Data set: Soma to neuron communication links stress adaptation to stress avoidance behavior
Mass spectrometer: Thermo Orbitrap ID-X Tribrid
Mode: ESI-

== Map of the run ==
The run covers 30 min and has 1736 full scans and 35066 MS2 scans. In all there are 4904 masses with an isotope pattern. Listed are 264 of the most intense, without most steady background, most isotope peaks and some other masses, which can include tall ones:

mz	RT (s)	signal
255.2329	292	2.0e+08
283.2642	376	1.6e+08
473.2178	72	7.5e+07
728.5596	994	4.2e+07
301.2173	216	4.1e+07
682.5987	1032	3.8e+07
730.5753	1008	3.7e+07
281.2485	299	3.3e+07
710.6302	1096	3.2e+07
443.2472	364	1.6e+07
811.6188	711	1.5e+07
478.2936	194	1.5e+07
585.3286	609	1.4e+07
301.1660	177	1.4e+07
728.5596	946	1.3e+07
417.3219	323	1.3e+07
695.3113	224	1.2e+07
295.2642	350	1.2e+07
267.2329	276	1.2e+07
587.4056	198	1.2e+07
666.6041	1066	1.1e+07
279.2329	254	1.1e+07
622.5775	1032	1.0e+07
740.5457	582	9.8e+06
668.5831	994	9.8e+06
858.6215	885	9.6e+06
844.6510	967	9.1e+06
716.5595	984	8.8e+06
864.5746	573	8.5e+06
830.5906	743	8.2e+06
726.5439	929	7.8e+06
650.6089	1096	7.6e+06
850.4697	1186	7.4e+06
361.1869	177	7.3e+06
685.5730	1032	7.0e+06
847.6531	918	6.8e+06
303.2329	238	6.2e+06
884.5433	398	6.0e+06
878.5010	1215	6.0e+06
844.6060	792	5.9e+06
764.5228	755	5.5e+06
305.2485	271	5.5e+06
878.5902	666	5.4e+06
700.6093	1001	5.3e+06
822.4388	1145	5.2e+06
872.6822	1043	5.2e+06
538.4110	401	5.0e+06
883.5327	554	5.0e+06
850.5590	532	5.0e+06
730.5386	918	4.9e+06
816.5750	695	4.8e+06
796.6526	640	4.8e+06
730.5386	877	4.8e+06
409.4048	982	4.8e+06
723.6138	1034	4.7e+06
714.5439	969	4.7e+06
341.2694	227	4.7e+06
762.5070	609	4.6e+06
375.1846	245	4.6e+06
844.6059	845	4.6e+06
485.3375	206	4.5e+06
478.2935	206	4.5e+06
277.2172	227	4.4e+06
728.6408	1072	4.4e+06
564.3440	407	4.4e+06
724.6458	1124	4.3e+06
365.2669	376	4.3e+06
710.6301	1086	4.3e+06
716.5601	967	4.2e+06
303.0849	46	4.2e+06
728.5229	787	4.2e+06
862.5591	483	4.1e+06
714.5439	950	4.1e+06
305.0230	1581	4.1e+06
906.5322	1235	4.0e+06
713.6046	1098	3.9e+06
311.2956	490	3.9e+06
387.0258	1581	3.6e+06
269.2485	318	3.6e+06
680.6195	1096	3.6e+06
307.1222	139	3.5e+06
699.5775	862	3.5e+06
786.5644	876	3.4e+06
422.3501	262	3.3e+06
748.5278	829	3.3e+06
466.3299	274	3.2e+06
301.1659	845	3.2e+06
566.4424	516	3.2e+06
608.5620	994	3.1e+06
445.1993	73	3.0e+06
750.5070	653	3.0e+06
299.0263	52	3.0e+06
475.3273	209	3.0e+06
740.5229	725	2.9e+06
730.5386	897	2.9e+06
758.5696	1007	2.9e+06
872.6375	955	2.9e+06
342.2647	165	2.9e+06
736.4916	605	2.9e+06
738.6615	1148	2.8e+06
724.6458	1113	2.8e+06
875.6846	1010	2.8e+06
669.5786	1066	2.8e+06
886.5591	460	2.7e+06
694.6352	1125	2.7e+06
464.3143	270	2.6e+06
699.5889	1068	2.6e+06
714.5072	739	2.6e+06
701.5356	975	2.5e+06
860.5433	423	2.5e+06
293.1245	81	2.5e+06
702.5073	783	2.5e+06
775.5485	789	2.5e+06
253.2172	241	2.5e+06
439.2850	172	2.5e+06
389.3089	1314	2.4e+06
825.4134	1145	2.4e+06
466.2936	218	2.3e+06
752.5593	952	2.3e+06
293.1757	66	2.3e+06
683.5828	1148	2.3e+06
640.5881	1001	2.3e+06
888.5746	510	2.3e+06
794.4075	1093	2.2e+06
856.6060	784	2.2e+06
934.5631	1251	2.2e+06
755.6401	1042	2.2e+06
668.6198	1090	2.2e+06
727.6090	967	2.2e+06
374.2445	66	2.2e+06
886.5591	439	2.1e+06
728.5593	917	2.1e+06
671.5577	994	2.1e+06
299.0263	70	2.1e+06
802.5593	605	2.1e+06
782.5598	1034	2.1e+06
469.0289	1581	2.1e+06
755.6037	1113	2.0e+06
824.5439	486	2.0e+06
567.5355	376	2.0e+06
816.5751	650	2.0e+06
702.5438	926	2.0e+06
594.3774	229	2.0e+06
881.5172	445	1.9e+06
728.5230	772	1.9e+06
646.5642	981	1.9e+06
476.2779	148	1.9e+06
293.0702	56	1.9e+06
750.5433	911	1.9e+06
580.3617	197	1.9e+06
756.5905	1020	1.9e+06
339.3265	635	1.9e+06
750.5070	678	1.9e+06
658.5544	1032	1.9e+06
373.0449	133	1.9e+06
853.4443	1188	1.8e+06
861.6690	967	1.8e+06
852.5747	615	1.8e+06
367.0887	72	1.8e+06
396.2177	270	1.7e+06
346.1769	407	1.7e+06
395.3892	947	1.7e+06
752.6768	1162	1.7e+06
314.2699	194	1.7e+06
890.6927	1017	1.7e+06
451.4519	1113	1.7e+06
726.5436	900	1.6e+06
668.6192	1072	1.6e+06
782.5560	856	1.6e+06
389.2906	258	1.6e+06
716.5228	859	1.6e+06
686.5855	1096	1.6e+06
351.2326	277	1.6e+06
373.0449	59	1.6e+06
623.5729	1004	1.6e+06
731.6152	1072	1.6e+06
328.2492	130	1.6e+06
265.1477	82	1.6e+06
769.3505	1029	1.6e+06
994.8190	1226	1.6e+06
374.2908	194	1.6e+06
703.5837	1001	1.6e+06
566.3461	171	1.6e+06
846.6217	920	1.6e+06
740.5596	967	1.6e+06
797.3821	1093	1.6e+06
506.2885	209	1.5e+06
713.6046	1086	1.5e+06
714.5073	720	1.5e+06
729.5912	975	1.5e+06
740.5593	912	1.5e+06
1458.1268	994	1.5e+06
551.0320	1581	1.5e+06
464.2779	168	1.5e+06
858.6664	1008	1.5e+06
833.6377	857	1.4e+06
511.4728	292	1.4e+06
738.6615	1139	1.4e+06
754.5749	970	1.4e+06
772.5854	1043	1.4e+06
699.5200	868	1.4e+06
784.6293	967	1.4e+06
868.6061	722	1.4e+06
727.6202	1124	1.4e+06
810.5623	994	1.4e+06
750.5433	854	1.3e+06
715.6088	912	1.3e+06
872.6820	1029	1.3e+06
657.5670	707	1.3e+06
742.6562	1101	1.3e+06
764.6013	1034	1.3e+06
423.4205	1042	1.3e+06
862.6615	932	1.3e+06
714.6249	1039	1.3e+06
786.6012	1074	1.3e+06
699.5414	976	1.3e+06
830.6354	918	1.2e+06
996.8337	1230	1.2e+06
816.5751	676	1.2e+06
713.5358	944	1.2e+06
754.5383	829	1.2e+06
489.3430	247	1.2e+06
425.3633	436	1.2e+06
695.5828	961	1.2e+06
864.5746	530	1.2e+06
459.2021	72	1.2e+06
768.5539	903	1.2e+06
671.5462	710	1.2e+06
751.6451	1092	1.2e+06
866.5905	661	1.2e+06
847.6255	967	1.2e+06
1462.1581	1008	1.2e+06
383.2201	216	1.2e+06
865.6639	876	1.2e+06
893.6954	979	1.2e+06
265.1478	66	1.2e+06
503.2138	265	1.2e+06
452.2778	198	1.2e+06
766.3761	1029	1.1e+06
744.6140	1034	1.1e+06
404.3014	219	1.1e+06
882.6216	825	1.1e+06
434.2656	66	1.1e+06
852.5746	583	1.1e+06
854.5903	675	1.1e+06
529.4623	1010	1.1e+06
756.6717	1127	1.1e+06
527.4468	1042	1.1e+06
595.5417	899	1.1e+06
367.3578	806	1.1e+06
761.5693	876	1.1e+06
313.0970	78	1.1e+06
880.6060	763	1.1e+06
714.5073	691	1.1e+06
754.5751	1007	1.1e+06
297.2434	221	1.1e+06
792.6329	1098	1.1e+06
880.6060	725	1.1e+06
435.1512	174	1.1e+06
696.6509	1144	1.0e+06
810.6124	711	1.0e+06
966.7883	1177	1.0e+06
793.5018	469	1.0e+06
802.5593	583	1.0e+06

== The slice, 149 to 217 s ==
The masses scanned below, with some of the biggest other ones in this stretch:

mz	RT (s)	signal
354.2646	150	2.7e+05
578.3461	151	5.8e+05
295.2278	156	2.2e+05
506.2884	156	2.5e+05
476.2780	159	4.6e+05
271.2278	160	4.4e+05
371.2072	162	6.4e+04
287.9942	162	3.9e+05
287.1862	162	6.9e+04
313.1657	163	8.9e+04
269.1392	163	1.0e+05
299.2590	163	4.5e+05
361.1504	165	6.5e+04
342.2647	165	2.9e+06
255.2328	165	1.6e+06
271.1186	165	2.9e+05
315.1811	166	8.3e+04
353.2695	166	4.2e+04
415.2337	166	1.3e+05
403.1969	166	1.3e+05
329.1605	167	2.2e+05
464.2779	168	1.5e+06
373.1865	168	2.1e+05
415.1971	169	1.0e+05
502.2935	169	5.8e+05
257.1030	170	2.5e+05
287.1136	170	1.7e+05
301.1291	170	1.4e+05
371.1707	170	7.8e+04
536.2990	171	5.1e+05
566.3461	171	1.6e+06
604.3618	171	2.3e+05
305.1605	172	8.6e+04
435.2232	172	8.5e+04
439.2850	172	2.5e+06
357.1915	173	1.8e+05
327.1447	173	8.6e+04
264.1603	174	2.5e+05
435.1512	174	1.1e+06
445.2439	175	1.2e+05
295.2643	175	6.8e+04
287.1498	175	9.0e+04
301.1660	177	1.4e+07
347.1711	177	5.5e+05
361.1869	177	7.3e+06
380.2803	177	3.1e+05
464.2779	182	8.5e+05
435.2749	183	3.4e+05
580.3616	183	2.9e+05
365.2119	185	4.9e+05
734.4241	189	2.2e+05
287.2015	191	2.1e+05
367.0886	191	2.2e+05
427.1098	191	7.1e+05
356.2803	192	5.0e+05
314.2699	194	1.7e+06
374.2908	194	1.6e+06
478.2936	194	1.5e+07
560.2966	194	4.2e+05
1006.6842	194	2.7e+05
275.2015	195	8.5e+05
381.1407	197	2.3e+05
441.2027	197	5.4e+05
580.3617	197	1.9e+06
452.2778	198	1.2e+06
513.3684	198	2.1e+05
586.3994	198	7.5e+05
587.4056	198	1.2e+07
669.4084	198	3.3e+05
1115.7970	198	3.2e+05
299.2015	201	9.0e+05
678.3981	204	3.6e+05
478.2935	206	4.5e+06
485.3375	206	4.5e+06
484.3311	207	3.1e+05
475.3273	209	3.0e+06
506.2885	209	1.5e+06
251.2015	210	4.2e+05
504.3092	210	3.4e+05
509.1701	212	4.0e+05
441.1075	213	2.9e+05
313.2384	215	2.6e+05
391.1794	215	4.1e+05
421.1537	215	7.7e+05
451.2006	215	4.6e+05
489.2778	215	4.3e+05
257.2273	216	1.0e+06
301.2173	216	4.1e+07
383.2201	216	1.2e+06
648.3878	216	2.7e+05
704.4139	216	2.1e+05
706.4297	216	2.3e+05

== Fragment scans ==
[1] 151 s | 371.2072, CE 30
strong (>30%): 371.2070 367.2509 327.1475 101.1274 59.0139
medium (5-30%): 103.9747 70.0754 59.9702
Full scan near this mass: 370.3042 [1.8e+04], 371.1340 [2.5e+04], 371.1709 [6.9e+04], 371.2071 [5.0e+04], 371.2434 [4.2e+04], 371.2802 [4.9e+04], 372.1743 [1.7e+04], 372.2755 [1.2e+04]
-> Tentative composition C19H31O7-. The spectrum may be mixed.

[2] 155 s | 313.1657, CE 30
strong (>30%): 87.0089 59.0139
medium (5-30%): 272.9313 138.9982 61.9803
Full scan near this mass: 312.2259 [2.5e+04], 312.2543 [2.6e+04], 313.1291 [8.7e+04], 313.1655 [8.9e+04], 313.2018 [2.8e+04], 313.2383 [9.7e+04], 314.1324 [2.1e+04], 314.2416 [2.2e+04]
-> Tentative composition C16H25O6-. The spectrum may be mixed.
Annotated peaks: 59.0139 C2H3O2-; 87.0089 C3H3O3-

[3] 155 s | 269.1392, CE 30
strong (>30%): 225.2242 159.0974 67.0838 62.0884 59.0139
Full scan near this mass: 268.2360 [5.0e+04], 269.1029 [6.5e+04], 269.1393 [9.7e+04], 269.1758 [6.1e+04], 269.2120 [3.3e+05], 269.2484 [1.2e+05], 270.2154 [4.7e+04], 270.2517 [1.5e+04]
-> Tentative composition C14H21O5-. The spectrum may be mixed.

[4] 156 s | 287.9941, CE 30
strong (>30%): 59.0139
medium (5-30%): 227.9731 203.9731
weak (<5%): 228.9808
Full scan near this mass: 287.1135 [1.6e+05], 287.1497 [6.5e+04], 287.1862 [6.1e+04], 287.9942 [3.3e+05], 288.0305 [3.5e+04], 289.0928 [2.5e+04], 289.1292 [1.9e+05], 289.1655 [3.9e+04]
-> Mass differences fit C2H4O2 to 227.9731. Formula candidates: C8H8N3O5P2- 0.42; C10H8Cl2N3O3- 0.26; C6H11NO8PS- 0.10. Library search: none.

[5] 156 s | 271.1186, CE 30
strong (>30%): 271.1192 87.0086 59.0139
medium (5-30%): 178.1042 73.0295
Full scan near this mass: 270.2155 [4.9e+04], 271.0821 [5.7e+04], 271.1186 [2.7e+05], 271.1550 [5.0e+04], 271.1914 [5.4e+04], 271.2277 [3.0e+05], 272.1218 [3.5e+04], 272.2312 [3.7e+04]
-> Tentative composition C13H19O6-. The spectrum may be mixed.
Ranked candidates for C13H20O6 [M-H]-: 3-ethoxy-3-(4-hydroxy-3,5-dimethoxyphenyl)propane-1,2-diol, CCOC(c1cc(OC)c(O)c(OC)c1)C(O)CO (0.05); 4-phenylmethoxyhexane-1,2,3,5,6-pentol, OCC(O)C(O)C(OCc1ccccc1)C(O)CO (0.04); CC(=O)OC1CC(C)(C)C2(O)C(=O)C(O)OC2(C)C1 (0.04); none of these (0.87)
Annotated peaks: 59.0139 C2H3O2-; 73.0295 C3H5O2- loss of C10H14O4; 87.0086 C3H3O3- loss of C10H16O3; 271.1192 precursor

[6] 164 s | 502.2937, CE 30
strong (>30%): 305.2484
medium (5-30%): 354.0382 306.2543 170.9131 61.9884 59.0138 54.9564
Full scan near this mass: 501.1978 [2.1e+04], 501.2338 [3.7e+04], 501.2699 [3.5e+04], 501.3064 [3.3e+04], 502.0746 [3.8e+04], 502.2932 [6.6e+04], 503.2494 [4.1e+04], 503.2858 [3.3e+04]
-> Tentative composition C25H45NO7P-. Class: Glycerophospholipids.
Annotated peaks: 59.0138 C2H3O2-; 305.2484 C20H33O2- loss of C5H12NO5P

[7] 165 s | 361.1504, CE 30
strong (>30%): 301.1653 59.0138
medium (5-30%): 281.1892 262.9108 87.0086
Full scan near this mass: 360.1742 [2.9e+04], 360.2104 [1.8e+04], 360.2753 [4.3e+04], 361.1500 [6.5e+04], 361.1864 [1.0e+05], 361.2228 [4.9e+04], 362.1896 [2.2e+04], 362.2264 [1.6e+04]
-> Tentative composition C16H25O9-. This ion alone may not settle the call. The spectrum may be mixed.
Annotated peaks: 59.0138 C2H3O2-; 87.0086 C3H3O3-

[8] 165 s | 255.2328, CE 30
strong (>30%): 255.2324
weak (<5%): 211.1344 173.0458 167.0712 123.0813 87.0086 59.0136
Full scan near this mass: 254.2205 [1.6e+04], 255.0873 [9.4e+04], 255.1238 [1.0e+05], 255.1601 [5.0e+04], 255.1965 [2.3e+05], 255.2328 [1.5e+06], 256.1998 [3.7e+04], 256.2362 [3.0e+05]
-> Likely formula C16H32O2 ([M-H]-, ion C16H31O2-).

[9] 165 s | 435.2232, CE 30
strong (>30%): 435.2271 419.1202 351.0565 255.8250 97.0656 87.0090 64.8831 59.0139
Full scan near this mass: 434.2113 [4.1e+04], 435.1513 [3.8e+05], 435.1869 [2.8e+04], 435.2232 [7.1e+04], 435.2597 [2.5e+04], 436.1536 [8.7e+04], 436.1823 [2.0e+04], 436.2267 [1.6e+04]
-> Tentative composition C20H35O10-. This scan alone may not settle the call. The spectrum may be mixed.

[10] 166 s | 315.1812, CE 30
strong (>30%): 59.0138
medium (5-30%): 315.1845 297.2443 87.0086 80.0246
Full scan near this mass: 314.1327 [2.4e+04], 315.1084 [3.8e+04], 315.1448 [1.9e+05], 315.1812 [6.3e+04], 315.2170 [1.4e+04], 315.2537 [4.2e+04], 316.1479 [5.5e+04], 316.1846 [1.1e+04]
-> Tentative composition C16H27O6-. The spectrum may be mixed.
Annotated peaks: 59.0138 C2H3O2-; 87.0086 C3H3O3-; 315.1845 precursor

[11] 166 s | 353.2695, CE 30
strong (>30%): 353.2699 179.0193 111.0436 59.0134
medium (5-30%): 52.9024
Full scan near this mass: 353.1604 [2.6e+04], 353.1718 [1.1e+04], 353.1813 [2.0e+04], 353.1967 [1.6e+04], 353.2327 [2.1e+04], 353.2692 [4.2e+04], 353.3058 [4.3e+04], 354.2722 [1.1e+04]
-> Composition C21H37O4-; not identified further. The spectrum may be mixed.

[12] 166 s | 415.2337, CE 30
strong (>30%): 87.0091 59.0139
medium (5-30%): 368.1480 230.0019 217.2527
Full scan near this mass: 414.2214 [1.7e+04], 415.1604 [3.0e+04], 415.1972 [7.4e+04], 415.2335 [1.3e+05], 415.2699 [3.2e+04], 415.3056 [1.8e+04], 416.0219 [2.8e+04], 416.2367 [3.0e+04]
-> Tentative composition C21H35O8-. The spectrum may be mixed.
Annotated peaks: 59.0139 C2H3O2-; 87.0091 C3H3O3-

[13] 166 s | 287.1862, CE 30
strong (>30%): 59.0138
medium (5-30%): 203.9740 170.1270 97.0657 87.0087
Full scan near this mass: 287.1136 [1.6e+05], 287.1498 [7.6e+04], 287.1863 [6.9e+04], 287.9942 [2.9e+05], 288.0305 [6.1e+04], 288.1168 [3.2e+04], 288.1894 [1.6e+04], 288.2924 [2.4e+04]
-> Composition C15H27O5-; not identified further. This scan alone may not settle the call. The spectrum may be mixed.
Annotated peaks: 59.0138 C2H3O2-; 87.0087 C3H3O3-; 97.0657 C6H9O- loss of C9H18O4

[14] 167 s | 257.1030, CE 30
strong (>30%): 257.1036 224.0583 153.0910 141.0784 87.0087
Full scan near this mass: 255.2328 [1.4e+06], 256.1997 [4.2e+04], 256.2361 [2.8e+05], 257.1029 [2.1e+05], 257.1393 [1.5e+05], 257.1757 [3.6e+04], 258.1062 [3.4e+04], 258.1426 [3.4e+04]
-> Composition C12H17O6-; not identified further. This scan alone may not settle the call. The spectrum may be mixed.

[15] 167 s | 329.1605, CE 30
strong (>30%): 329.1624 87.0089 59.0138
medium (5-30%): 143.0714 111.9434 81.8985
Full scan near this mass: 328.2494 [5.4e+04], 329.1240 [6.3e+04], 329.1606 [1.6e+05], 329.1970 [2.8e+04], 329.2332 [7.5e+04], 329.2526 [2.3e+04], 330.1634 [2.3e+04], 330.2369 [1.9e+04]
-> Tentative composition C16H25O7-. This scan alone may not settle the call. The spectrum may be mixed.
Annotated peaks: 59.0138 C2H3O2-; 87.0089 C3H3O3-; 143.0714 C7H11O3- loss of C9H14O4; 329.1624 precursor

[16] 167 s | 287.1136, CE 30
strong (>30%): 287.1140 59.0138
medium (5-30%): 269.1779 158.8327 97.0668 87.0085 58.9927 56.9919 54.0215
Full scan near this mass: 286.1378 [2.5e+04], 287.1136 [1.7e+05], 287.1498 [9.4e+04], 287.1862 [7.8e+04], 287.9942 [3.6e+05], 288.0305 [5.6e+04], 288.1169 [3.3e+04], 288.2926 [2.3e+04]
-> Composition C13H19O7-; not identified further. This scan alone may not settle the call. The spectrum may be mixed.
Annotated peaks: 59.0138 C2H3O2-; 87.0085 C3H3O3-; 97.0668 C6H9O- loss of C7H10O6; 287.1140 precursor

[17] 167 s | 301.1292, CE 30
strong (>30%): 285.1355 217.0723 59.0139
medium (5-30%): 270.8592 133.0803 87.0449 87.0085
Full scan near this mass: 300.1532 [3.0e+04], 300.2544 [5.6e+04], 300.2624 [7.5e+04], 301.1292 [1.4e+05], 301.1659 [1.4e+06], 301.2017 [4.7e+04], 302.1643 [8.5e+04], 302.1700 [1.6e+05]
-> Composition C14H21O7-; not identified further. This scan alone may not settle the call. The spectrum may be mixed.
Annotated peaks: 59.0139 C2H3O2-; 87.0085 C3H3O3-; 87.0449 C4H7O2-; 217.0723 C9H13O6- loss of C5H8O

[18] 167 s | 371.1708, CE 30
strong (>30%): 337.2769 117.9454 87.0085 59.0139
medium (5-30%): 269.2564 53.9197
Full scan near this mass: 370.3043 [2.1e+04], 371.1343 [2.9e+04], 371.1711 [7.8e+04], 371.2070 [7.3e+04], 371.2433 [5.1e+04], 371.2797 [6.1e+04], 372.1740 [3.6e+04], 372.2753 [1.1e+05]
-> Tentative composition C18H27O8-. The spectrum may be mixed.
Annotated peaks: 59.0139 C2H3O2-; 87.0085 C3H3O3-

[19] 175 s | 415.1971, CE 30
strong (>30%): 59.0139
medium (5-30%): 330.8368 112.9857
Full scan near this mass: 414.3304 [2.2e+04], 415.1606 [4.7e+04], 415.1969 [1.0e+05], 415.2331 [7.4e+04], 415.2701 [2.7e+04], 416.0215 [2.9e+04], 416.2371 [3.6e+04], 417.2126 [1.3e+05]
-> Tentative composition C20H31O9-. This scan alone may not settle the call. The spectrum may be mixed.
Annotated peaks: 59.0139 C2H3O2-

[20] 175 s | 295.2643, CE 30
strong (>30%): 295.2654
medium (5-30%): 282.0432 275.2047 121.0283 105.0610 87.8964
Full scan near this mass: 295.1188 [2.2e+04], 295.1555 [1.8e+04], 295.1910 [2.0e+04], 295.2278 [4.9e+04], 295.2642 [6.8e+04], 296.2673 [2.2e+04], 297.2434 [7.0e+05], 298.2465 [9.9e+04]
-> Composition C19H35O2-; not identified further. This scan alone may not settle the call. The spectrum may be mixed.

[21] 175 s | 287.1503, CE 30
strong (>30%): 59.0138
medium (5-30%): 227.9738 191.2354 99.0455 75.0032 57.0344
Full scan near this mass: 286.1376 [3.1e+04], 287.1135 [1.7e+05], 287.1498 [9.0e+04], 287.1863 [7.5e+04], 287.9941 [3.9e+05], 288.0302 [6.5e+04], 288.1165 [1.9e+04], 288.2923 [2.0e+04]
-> Tentative composition C14H23O6-. The spectrum may be mixed.
Annotated peaks: 57.0344 C3H5O-; 59.0138 C2H3O2-; 99.0455 C5H7O2- loss of C9H16O4

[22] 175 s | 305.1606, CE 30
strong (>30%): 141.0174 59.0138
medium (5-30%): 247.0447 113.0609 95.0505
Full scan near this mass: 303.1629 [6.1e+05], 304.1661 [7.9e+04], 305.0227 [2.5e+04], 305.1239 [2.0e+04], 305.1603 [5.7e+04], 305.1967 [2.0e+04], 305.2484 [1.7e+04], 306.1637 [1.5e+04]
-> Tentative composition C14H25O7-. This scan alone may not settle the call. The spectrum may be mixed.
Annotated peaks: 59.0138 C2H3O2-; 95.0505 C6H7O-; 113.0609 C6H9O2- loss of C8H16O5

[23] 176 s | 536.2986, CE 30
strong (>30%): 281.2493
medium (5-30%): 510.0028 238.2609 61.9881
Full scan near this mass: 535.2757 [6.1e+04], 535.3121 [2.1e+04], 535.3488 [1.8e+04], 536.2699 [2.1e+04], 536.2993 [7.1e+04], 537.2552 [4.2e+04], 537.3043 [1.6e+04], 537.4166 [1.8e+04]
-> Tentative composition C25H47NO9P-.
Annotated peaks: 281.2493 C18H33O2-

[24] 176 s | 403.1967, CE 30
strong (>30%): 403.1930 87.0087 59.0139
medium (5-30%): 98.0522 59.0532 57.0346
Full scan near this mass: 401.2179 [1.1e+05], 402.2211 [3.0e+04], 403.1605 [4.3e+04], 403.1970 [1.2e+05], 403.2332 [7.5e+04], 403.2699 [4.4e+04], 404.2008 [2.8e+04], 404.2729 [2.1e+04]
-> Composition C19H31O9-; not identified further.
Annotated peaks: 57.0346 C3H5O-; 59.0139 C2H3O2-; 87.0087 C3H3O3-; 403.1930 precursor

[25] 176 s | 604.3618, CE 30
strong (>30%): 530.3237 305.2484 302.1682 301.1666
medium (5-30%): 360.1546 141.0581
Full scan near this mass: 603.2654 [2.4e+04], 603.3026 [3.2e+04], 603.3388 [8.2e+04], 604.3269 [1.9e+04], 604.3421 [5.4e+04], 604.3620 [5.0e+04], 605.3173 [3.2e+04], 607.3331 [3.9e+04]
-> Likely formula C28H52NO7P ([M+CH3COO]-, ion C30H55NO9P-). Class: Glycerophospholipids. This scan alone may not settle the call. The spectrum may be mixed.
Annotated peaks: 141.0581 C10H7N-•; 301.1666 C15H25O6-; 305.2484 C20H33O2-; 530.3237 C27H49NO7P- loss of C3H6O2

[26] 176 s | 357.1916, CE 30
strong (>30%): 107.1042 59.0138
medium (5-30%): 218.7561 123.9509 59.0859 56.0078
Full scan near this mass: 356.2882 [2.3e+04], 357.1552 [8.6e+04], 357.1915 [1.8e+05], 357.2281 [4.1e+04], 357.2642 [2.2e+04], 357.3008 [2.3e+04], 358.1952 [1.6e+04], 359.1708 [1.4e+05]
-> Tentative composition C18H29O7-.
Annotated peaks: 59.0138 C2H3O2-; 59.0859 C4H11-

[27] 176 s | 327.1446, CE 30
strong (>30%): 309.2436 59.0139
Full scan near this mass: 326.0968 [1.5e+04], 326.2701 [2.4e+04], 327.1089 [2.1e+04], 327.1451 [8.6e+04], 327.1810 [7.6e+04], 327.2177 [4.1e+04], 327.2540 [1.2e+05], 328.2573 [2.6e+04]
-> Composition C16H23O7-; not identified further. This scan alone may not settle the call. The spectrum may be mixed.
Annotated peaks: 59.0139 C2H3O2-

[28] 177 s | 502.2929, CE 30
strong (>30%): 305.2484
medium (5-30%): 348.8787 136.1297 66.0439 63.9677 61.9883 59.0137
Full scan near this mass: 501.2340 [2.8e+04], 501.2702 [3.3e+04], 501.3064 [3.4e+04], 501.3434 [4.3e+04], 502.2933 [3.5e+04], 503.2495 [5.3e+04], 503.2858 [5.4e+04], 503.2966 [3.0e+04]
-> Formula: undetermined. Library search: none.

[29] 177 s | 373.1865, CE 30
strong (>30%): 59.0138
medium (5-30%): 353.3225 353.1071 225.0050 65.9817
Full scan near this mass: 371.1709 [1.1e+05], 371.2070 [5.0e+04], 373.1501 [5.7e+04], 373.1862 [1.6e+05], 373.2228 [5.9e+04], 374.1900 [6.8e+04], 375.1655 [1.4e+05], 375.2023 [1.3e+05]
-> Tentative composition C18H29O8-.
Annotated peaks: 59.0138 C2H3O2-

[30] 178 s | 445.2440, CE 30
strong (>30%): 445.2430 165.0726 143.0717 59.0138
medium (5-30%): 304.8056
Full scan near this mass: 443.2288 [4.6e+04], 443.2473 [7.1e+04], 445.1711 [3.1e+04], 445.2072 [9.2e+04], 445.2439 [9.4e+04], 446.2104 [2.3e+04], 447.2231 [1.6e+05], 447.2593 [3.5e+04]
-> Tentative composition C22H37O9-. This scan alone may not settle the call. The spectrum may be mixed.
Annotated peaks: 59.0138 C2H3O2-; 143.0717 C7H11O3-; 445.2430 precursor

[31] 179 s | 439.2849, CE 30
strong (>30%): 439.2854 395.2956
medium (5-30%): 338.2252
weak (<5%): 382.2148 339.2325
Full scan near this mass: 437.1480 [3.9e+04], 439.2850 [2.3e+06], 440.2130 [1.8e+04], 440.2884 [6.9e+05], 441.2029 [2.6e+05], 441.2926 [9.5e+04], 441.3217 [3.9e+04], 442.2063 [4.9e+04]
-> Likely formula C28H40O4 ([M-H]-, ion C28H39O4-).
Annotated peaks: 338.2252 C23H30O2-•; 339.2325 C23H31O2- loss of C5H8O2; 382.2148 C24H30O4-•; 395.2956 C27H39O2- loss of CO2; 439.2854 precursor

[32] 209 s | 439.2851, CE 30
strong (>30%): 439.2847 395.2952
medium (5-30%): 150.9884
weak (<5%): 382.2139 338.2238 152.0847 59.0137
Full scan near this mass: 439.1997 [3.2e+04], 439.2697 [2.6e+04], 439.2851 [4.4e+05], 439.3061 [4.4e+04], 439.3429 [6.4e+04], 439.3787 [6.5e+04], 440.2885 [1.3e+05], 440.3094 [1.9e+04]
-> Likely formula C28H40O4 ([M-H]-, ion C28H39O4-).
Annotated peaks: 59.0137 C2H3O2-; 382.2139 C24H30O4-•; 395.2952 C27H39O2- loss of CO2; 439.2847 precursor

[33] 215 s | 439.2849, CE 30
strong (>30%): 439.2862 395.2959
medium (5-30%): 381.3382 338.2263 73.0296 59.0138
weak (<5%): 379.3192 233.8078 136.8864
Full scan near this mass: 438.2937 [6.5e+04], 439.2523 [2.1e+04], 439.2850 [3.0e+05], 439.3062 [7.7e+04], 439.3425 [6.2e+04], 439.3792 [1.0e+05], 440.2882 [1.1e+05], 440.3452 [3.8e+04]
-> Likely formula C28H40O4 ([M-H]-, ion C28H39O4-).
Annotated peaks: 59.0138 C2H3O2-; 73.0296 C3H5O2-; 395.2959 C27H39O2- loss of CO2; 439.2862 precursor

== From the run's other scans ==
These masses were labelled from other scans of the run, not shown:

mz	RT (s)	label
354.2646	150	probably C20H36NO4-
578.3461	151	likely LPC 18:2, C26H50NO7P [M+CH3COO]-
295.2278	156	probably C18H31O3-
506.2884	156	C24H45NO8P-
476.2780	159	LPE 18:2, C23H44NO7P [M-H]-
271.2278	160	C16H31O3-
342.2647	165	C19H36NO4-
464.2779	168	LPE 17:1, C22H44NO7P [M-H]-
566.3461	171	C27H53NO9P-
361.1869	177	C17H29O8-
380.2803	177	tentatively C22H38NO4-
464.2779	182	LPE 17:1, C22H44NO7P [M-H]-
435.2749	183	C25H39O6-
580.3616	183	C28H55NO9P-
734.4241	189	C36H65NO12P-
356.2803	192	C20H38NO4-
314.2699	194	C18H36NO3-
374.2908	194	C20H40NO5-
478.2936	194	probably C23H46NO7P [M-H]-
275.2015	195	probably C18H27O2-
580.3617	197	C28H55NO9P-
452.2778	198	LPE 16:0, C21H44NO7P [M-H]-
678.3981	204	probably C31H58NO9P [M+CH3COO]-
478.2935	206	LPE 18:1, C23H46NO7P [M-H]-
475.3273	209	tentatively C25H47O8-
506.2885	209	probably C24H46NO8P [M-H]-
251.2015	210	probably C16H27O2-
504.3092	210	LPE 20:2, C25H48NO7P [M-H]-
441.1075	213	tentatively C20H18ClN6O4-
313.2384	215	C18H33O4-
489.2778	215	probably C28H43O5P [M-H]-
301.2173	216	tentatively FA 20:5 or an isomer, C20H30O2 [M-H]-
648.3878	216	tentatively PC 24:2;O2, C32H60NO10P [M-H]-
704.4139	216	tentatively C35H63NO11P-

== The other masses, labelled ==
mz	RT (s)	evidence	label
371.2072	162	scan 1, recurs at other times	tentatively C19H31O7- (the spectrum may be mixed) (perhaps background, or a peak's tail)
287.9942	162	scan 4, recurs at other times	not assigned (perhaps background, or a peak's tail)
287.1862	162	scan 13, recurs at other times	probably C15H27O5- (the spectrum may be mixed) (perhaps background, or a peak's tail)
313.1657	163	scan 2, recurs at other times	tentatively C16H25O6- (the spectrum may be mixed) (perhaps background, or a peak's tail)
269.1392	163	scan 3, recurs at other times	tentatively C14H21O5- (the spectrum may be mixed) (perhaps background, or a peak's tail)
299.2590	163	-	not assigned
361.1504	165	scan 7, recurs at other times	tentatively C16H25O9- (the spectrum may be mixed) (perhaps background, or a peak's tail)
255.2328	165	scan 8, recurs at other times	probably C16H32O2 [M-H]- (perhaps background, or a peak's tail)
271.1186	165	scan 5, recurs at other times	tentatively C13H19O6- (the spectrum may be mixed) (perhaps background, or a peak's tail)
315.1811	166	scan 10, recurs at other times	tentatively C16H27O6- (the spectrum may be mixed) (perhaps background, or a peak's tail)
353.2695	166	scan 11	probably C21H37O4- (the spectrum may be mixed)
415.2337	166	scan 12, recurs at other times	tentatively C21H35O8- (the spectrum may be mixed) (perhaps background, or a peak's tail)
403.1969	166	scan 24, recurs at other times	C19H31O9- (perhaps background, or a peak's tail)
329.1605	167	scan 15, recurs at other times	tentatively C16H25O7- (the spectrum may be mixed) (perhaps background, or a peak's tail)
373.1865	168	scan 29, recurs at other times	tentatively C18H29O8- (perhaps background, or a peak's tail)
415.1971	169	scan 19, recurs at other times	tentatively C20H31O9- (the spectrum may be mixed) (perhaps background, or a peak's tail)
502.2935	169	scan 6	tentatively C25H45NO7P-
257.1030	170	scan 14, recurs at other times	probably C12H17O6- (the spectrum may be mixed) (perhaps background, or a peak's tail)
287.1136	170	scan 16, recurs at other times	probably C13H19O7- (the spectrum may be mixed) (perhaps background, or a peak's tail)
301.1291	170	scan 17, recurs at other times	probably C14H21O7- (the spectrum may be mixed) (perhaps background, or a peak's tail)
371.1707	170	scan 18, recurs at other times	tentatively C18H27O8- (the spectrum may be mixed) (perhaps background, or a peak's tail)
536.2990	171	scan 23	tentatively C25H47NO9P-
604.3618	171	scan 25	probably C28H52NO7P [M+CH3COO]- (the spectrum may be mixed)
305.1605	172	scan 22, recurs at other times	tentatively C14H25O7- (the spectrum may be mixed) (perhaps background, or a peak's tail)
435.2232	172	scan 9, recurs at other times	tentatively C20H35O10- (the spectrum may be mixed) (perhaps background, or a peak's tail)
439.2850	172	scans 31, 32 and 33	probably C28H40O4 [M-H]-
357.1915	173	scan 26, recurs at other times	tentatively C18H29O7- (perhaps background, or a peak's tail)
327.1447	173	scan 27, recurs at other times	probably C16H23O7- (the spectrum may be mixed) (perhaps background, or a peak's tail)
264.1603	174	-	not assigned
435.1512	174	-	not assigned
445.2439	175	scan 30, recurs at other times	tentatively C22H37O9- (the spectrum may be mixed) (perhaps background, or a peak's tail)
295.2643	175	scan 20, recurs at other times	probably C19H35O2- (the spectrum may be mixed) (perhaps background, or a peak's tail)
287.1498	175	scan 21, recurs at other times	tentatively C14H23O6- (the spectrum may be mixed) (perhaps background, or a peak's tail)
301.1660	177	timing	probably [M-H]- of the molecule that gives 361.1869 (C15H26O6)
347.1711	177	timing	probably [M+HCOO]- of the molecule that gives 361.1869 (C15H26O6)
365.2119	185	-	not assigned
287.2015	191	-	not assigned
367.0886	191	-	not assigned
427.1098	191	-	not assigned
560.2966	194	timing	probably [M-H+CH3COONa]- of the molecule that gives 478.2936 (C23H46NO7P)
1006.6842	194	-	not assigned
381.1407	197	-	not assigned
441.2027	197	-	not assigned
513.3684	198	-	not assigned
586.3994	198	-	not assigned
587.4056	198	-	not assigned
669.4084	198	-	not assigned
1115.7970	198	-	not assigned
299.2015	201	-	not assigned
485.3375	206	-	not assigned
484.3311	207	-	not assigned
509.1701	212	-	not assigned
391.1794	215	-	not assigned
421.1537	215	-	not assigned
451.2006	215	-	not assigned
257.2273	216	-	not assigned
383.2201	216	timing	probably [M-H+CH3COONa]- of the molecule that gives 301.2173 (tentatively FA 20:5 or an isomer)
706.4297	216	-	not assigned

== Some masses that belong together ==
- At 177 s, 3 masses probably come from one molecule, C15H26O6: 361.1869 [M+CH3COO]-, 301.1660 [M-H]- and 347.1711 [M+HCOO]-.
- At 194 s, 2 masses probably come from one molecule, C23H46NO7P: 478.2936 [M-H]- and 560.2966 [M-H+CH3COONa]-.
- At 216 s, 2 masses probably come from one molecule, tentatively FA 20:5 or an isomer (C20H30O2): 301.2173 [M-H]- and 383.2201 [M-H+CH3COONa]-.